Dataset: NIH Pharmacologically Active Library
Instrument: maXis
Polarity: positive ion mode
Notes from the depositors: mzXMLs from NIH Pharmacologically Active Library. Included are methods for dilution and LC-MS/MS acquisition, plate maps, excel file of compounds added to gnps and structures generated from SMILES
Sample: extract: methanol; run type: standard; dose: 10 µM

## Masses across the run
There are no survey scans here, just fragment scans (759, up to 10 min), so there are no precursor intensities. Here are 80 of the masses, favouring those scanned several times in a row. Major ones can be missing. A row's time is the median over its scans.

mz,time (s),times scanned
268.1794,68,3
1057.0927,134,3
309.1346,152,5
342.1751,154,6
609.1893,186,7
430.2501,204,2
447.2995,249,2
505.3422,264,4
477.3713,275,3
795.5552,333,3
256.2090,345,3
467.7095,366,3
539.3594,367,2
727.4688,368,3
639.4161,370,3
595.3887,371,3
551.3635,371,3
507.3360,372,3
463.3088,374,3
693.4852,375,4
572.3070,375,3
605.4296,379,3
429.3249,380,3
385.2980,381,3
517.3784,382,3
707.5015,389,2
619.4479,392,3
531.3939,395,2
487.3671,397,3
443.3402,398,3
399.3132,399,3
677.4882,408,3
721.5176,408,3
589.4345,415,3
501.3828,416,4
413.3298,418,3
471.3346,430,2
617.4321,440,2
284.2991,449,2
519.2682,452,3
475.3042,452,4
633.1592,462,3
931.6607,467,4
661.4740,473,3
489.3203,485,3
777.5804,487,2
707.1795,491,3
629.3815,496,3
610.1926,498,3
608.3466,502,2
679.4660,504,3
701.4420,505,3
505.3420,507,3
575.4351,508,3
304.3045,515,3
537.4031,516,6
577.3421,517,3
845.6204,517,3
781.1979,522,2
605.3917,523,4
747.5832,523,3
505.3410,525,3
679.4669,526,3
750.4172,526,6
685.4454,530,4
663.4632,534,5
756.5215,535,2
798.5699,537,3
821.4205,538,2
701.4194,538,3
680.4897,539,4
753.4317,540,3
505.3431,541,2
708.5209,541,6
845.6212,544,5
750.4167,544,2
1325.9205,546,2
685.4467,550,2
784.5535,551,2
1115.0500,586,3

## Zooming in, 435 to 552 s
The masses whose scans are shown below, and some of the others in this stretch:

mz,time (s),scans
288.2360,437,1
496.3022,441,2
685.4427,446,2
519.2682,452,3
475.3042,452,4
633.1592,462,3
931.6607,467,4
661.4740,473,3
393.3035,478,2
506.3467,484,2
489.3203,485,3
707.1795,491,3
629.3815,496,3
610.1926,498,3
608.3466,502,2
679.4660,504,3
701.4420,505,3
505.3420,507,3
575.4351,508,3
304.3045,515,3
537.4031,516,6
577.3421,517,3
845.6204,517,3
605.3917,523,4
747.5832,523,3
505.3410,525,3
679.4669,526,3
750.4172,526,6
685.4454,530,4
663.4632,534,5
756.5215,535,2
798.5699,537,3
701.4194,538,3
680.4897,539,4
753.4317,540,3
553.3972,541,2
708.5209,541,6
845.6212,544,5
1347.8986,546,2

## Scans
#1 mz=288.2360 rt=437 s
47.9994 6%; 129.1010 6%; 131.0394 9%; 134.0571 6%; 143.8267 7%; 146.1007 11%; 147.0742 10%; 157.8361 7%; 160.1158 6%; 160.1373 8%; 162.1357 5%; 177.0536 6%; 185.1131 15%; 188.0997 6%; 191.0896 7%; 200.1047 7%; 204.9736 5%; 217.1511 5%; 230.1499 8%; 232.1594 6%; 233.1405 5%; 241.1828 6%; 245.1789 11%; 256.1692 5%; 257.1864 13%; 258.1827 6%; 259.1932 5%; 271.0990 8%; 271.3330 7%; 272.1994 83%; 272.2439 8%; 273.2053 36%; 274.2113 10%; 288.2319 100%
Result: Best ion formula, uncertain: C19H30NO+. A better scan would help confirm this. Confidence 0.77.
Fragment ions:
  257.1864: C18H25O+ (loss of CH5N)
  258.1827: C17H24NO+ (loss of C2H6)
  272.1994: C18H26NO+ (loss of CH4)
  288.2319: precursor

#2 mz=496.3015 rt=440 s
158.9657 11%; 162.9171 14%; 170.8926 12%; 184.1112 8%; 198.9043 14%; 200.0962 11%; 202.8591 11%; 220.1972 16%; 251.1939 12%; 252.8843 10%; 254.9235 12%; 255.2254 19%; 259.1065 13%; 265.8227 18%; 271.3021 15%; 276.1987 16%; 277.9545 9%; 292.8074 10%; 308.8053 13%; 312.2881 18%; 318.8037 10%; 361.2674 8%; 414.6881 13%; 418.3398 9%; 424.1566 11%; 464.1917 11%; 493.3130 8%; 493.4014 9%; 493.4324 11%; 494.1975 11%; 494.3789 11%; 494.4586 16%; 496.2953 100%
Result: Best ion formula, uncertain: C28H44NNaO3P+. Another ion of the same compound would help confirm this.

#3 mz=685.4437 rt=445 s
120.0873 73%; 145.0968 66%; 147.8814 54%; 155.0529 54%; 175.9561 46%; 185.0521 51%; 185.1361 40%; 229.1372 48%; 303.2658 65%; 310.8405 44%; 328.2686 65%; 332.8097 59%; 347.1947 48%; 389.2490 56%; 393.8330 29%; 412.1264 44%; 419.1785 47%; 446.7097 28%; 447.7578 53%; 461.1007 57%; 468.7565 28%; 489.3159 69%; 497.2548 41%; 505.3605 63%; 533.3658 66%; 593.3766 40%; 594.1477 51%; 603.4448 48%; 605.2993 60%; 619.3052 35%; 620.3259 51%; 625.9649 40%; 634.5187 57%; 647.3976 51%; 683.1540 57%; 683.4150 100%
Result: Best ion formula, uncertain: C42H63NaO4P+. Another ion of the same compound would help confirm this.

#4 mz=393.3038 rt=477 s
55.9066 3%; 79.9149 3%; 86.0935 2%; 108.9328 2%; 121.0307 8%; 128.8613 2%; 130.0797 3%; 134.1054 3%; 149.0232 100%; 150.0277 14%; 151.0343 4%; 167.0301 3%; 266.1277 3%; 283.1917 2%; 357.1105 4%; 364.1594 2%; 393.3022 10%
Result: Ion C22H42NaO4+, likely [M+Na]+ of C22H42O4; structure open.

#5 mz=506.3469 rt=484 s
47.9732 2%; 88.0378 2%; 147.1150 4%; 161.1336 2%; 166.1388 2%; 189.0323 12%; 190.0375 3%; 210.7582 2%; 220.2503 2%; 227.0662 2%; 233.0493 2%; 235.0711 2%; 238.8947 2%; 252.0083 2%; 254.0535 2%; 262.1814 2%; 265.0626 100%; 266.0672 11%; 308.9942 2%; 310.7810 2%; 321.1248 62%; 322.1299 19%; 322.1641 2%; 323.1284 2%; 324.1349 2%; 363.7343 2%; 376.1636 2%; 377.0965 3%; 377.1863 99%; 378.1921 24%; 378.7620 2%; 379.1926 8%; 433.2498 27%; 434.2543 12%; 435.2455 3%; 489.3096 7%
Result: Tentatively bis(2,4-ditert-butylphenyl) methyl phosphate, COP(=O)(Oc1ccc(C(C)(C)C)cc1C(C)(C)C)Oc1ccc(C(C)(C)C)cc1C(C)(C)C (C29H45O4P, [M+NH4]+). Confidence 0.60.
Chance of each structure for C29H45O4P [M+NH4]+:
  bis(2,4-ditert-butylphenyl) methyl phosphate, COP(=O)(Oc1ccc(C(C)(C)C)cc1C(C)(C)C)Oc1ccc(C(C)(C)C)cc1C(C)(C)C: 0.60
  something else: 0.40
Fragment ions:
  321.1248: C17H22O4P+
  377.1863: C21H30O4P+
  433.2498: C25H38O4P+ (loss of C4H11N)
  489.3096: C29H46O4P+ (loss of NH3)

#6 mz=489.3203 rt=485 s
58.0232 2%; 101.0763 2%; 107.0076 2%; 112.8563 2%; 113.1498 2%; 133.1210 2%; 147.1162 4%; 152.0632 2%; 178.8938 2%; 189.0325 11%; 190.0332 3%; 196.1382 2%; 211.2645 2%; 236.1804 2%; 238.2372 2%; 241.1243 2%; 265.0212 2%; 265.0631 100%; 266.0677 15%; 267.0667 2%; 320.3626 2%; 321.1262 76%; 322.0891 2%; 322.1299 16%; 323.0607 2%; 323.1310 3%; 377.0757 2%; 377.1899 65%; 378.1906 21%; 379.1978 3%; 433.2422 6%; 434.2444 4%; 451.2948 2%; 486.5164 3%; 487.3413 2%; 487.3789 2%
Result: Appears at about the same time as scan 5, and together they fit one molecule, C29H45O4P, as [M+NH4]+ there and [M+H]+ here. That would make the ion C29H46O4P+.
Fragment ions:
  147.1162: C11H15+
  321.1262: C17H22O4P+
  377.1899: C21H30O4P+

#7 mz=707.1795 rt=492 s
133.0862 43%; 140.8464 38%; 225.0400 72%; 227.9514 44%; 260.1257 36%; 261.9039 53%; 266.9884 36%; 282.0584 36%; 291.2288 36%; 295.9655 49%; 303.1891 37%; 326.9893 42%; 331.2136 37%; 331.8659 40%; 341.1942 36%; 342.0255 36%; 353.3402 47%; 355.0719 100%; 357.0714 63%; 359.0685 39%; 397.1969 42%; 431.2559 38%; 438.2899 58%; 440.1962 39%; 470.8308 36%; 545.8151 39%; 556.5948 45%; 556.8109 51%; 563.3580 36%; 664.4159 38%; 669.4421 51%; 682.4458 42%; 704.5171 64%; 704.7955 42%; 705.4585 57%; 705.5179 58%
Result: Best ion formula, uncertain: C30H36NaO18+.

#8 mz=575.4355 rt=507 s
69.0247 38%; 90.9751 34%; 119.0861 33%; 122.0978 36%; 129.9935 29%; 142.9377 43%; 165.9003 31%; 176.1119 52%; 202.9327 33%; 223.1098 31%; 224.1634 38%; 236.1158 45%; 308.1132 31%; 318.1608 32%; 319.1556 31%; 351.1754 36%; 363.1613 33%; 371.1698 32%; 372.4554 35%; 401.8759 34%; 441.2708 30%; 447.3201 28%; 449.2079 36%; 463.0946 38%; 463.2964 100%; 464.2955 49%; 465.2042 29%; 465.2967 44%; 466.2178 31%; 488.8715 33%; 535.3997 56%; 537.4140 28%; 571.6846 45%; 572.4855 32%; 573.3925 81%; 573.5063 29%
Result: Best ion formula, uncertain: C33H60NaO6+. A better scan would help confirm this. Much of the strong signal is not assigned to this ion.

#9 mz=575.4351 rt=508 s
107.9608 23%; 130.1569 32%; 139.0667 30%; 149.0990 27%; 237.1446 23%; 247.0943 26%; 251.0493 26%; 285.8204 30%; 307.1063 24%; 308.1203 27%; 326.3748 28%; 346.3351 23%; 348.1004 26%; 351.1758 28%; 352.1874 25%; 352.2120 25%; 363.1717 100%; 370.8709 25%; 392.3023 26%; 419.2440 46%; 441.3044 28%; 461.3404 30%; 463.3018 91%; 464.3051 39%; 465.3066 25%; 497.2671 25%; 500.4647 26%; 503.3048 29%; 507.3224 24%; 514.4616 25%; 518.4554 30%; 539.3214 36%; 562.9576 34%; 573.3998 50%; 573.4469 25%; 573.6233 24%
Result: Best ion formula, uncertain: C33H60NaO6+. A better scan would help confirm this. Much of the strong signal is not assigned to this ion.

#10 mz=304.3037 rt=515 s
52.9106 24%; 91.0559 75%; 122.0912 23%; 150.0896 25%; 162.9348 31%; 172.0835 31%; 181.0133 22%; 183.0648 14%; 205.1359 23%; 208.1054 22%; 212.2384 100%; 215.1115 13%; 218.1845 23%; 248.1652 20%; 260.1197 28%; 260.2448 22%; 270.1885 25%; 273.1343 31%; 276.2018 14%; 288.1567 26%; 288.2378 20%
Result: Best ion formula, uncertain: C21H38N+. A better scan would help confirm this. Much of the strong signal is not assigned to this ion.

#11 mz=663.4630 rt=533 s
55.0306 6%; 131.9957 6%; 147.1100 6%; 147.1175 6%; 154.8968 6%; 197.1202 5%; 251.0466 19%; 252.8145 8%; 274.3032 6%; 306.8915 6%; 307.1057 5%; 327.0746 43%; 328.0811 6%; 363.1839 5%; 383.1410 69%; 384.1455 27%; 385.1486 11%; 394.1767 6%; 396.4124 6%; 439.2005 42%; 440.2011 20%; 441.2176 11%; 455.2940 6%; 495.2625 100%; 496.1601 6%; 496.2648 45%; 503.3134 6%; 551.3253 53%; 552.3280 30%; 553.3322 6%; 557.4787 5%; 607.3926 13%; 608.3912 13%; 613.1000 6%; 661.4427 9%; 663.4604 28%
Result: Likely Tris(2,4-di-tert-butylphenyl)phosphate, CC(C)(C)c1ccc(OP(=O)(Oc2ccc(C(C)(C)C)cc2C(C)(C)C)Oc2ccc(C(C)(C)C)cc2C(C)(C)C)c(C(C)(C)C)c1 (C42H63O4P, [M+H]+). Confidence 0.79. Likely class: Organic phosphoric acids and derivatives.
Chance of each structure for C42H63O4P [M+H]+:
  Tris(2,4-di-tert-butylphenyl)phosphate, CC(C)(C)c1ccc(OP(=O)(Oc2ccc(C(C)(C)C)cc2C(C)(C)C)Oc2ccc(C(C)(C)C)cc2C(C)(C)C)c(C(C)(C)C)c1: 0.79
  something else: 0.21
Fragment ions:
  147.1175: C11H15+
  307.1057: C16H20O4P+
  327.0746: C18H16O4P+
  383.1410: C22H24O4P+
  439.2005: C26H32O4P+
  441.2176: C26H34O4P+
  495.2625: C30H40O4P+
  551.3253: C34H48O4P+
  607.3926: C38H56O4P+ (loss of C4H8)

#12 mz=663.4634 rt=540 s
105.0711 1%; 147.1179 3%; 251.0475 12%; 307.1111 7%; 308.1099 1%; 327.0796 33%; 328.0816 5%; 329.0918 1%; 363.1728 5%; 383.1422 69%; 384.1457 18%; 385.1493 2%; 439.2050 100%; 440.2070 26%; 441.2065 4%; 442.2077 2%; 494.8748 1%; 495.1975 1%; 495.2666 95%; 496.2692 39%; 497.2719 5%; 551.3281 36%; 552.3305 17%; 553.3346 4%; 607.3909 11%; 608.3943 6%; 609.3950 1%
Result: Likely Tris(2,4-di-tert-butylphenyl)phosphate, CC(C)(C)c1ccc(OP(=O)(Oc2ccc(C(C)(C)C)cc2C(C)(C)C)Oc2ccc(C(C)(C)C)cc2C(C)(C)C)c(C(C)(C)C)c1 (C42H63O4P, [M+H]+). Confidence 0.82. Likely class: Organic phosphoric acids and derivatives.
Chance of each structure for C42H63O4P [M+H]+:
  Tris(2,4-di-tert-butylphenyl)phosphate, CC(C)(C)c1ccc(OP(=O)(Oc2ccc(C(C)(C)C)cc2C(C)(C)C)Oc2ccc(C(C)(C)C)cc2C(C)(C)C)c(C(C)(C)C)c1: 0.82
  something else: 0.18
Fragment ions:
  383.1422: C22H24O4P+
  439.2050: C26H32O4P+
  495.2666: C30H40O4P+
  551.3281: C34H48O4P+
  607.3909: C38H56O4P+ (loss of C4H8)

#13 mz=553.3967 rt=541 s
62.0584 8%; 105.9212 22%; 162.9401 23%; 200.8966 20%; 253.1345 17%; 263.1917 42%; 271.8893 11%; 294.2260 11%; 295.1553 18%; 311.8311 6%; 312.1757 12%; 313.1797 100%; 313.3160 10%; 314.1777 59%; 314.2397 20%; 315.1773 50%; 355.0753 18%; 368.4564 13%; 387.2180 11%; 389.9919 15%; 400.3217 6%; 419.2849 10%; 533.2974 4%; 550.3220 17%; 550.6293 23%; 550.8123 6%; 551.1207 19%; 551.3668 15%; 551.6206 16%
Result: Best ion formula, uncertain: C30H58NaO5S+. A better scan would help confirm this. Much of the strong signal is not assigned to this ion.

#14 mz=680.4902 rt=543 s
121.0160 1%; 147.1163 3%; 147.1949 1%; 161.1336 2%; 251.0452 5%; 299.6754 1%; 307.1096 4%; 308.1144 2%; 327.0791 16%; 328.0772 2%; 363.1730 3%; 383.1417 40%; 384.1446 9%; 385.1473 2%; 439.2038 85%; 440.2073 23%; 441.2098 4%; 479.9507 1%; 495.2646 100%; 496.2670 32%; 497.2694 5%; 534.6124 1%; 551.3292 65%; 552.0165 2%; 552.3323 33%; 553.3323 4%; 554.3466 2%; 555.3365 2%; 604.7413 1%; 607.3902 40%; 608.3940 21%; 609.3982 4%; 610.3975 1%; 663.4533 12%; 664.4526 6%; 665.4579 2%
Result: Likely Tris(2,4-di-tert-butylphenyl)phosphate, CC(C)(C)c1ccc(OP(=O)(Oc2ccc(C(C)(C)C)cc2C(C)(C)C)Oc2ccc(C(C)(C)C)cc2C(C)(C)C)c(C(C)(C)C)c1 (C42H63O4P, [M+NH4]+). Confidence 0.84. Likely class: Organic phosphoric acids and derivatives.
Chance of each structure for C42H63O4P [M+NH4]+:
  Tris(2,4-di-tert-butylphenyl)phosphate, CC(C)(C)c1ccc(OP(=O)(Oc2ccc(C(C)(C)C)cc2C(C)(C)C)Oc2ccc(C(C)(C)C)cc2C(C)(C)C)c(C(C)(C)C)c1: 0.84
  something else: 0.16
Fragment ions:
  251.0452: C12H12O4P+
  383.1417: C22H24O4P+
  439.2038: C26H32O4P+
  495.2646: C30H40O4P+
  551.3292: C34H48O4P+
  607.3902: C38H56O4P+ (loss of C4H11N)
  663.4533: C42H64O4P+ (loss of NH3)
  664.4526: C41H63NO4P+ (loss of CH4)

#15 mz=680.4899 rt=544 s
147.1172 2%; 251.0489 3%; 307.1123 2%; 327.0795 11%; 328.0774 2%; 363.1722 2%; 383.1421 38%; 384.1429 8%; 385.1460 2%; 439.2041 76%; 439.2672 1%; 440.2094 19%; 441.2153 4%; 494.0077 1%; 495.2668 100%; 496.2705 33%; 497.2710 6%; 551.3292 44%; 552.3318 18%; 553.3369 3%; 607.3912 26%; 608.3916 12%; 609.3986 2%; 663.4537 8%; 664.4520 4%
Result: Likely Tris(2,4-di-tert-butylphenyl)phosphate, CC(C)(C)c1ccc(OP(=O)(Oc2ccc(C(C)(C)C)cc2C(C)(C)C)Oc2ccc(C(C)(C)C)cc2C(C)(C)C)c(C(C)(C)C)c1 (C42H63O4P, [M+NH4]+). Confidence 0.85. Likely class: Organic phosphoric acids and derivatives.
Chance of each structure for C42H63O4P [M+NH4]+:
  Tris(2,4-di-tert-butylphenyl)phosphate, CC(C)(C)c1ccc(OP(=O)(Oc2ccc(C(C)(C)C)cc2C(C)(C)C)Oc2ccc(C(C)(C)C)cc2C(C)(C)C)c(C(C)(C)C)c1: 0.85
  something else: 0.15
Fragment ions:
  383.1421: C22H24O4P+
  439.2041: C26H32O4P+
  495.2668: C30H40O4P+
  551.3292: C34H48O4P+
  607.3912: C38H56O4P+ (loss of C4H11N)
  663.4537: C42H64O4P+ (loss of NH3)
  664.4520: C41H63NO4P+ (loss of CH4)

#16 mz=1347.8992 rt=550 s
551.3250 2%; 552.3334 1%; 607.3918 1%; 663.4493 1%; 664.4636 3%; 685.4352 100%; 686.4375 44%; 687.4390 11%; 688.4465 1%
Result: The ion is C84H126NaO8P2+. Another ion of the same compound would help confirm this. Much of the strong signal is not assigned to this ion.

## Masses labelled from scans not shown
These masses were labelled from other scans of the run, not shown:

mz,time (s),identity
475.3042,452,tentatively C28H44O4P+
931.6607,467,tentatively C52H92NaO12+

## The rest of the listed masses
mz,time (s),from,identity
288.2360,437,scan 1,tentatively C19H30NO+
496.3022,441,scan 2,tentatively C28H44NNaO3P+
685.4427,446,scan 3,tentatively C42H63NaO4P+
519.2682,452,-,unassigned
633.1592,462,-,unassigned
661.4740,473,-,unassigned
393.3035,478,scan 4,probably C22H42O4 [M+Na]+
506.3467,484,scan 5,"tentatively bis(2,4-ditert-butylphenyl) methyl phosphate, C29H45O4P [M+NH4]+, usually a lab contaminant"
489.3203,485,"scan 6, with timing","probably [M+H]+ of the molecule that gives 506.3467 (tentatively bis(2,4-ditert-butylphenyl) methyl phosphate), usually a lab contaminant"
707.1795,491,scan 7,tentatively C30H36NaO18+
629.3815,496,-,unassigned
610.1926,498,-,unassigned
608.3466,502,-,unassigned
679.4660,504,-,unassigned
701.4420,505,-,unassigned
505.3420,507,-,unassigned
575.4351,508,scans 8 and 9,tentatively C33H60NaO6+ (the spectrum may be mixed)
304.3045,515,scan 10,tentatively C21H38N+ (the spectrum may be mixed)
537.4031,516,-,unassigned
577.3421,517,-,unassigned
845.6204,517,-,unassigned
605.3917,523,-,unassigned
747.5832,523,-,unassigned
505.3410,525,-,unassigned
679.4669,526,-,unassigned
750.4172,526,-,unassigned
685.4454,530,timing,"probably [M+Na]+ of the molecule that gives 663.4632 (likely Tris(2,4-di-tert-butylphenyl)phosphate), usually a lab contaminant"
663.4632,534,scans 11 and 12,"likely Tris(2,4-di-tert-butylphenyl)phosphate, C42H63O4P [M+H]+, usually a lab contaminant"
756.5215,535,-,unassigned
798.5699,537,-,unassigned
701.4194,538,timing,"probably [M+K]+ of the molecule that gives 663.4632 (likely Tris(2,4-di-tert-butylphenyl)phosphate), usually a lab contaminant"
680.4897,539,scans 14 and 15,"likely Tris(2,4-di-tert-butylphenyl)phosphate, C42H63O4P [M+NH4]+, usually a lab contaminant"
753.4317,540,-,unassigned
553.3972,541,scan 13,tentatively C30H58NaO5S+ (the spectrum may be mixed)
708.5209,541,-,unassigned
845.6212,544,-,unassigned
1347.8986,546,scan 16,probably C84H126NaO8P2+ (the spectrum may be mixed)

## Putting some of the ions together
- At 484 s, 2 masses probably come from one molecule, tentatively bis(2,4-ditert-butylphenyl) methyl phosphate (C29H45O4P), usually a lab contaminant: 506.3467 [M+NH4]+ and 489.3203 [M+H]+.
- At 534 s, 3 masses probably come from one molecule, likely Tris(2,4-di-tert-butylphenyl)phosphate (C42H63O4P), usually a lab contaminant: 663.4632 [M+H]+, 685.4454 [M+Na]+ and 701.4194 [M+K]+.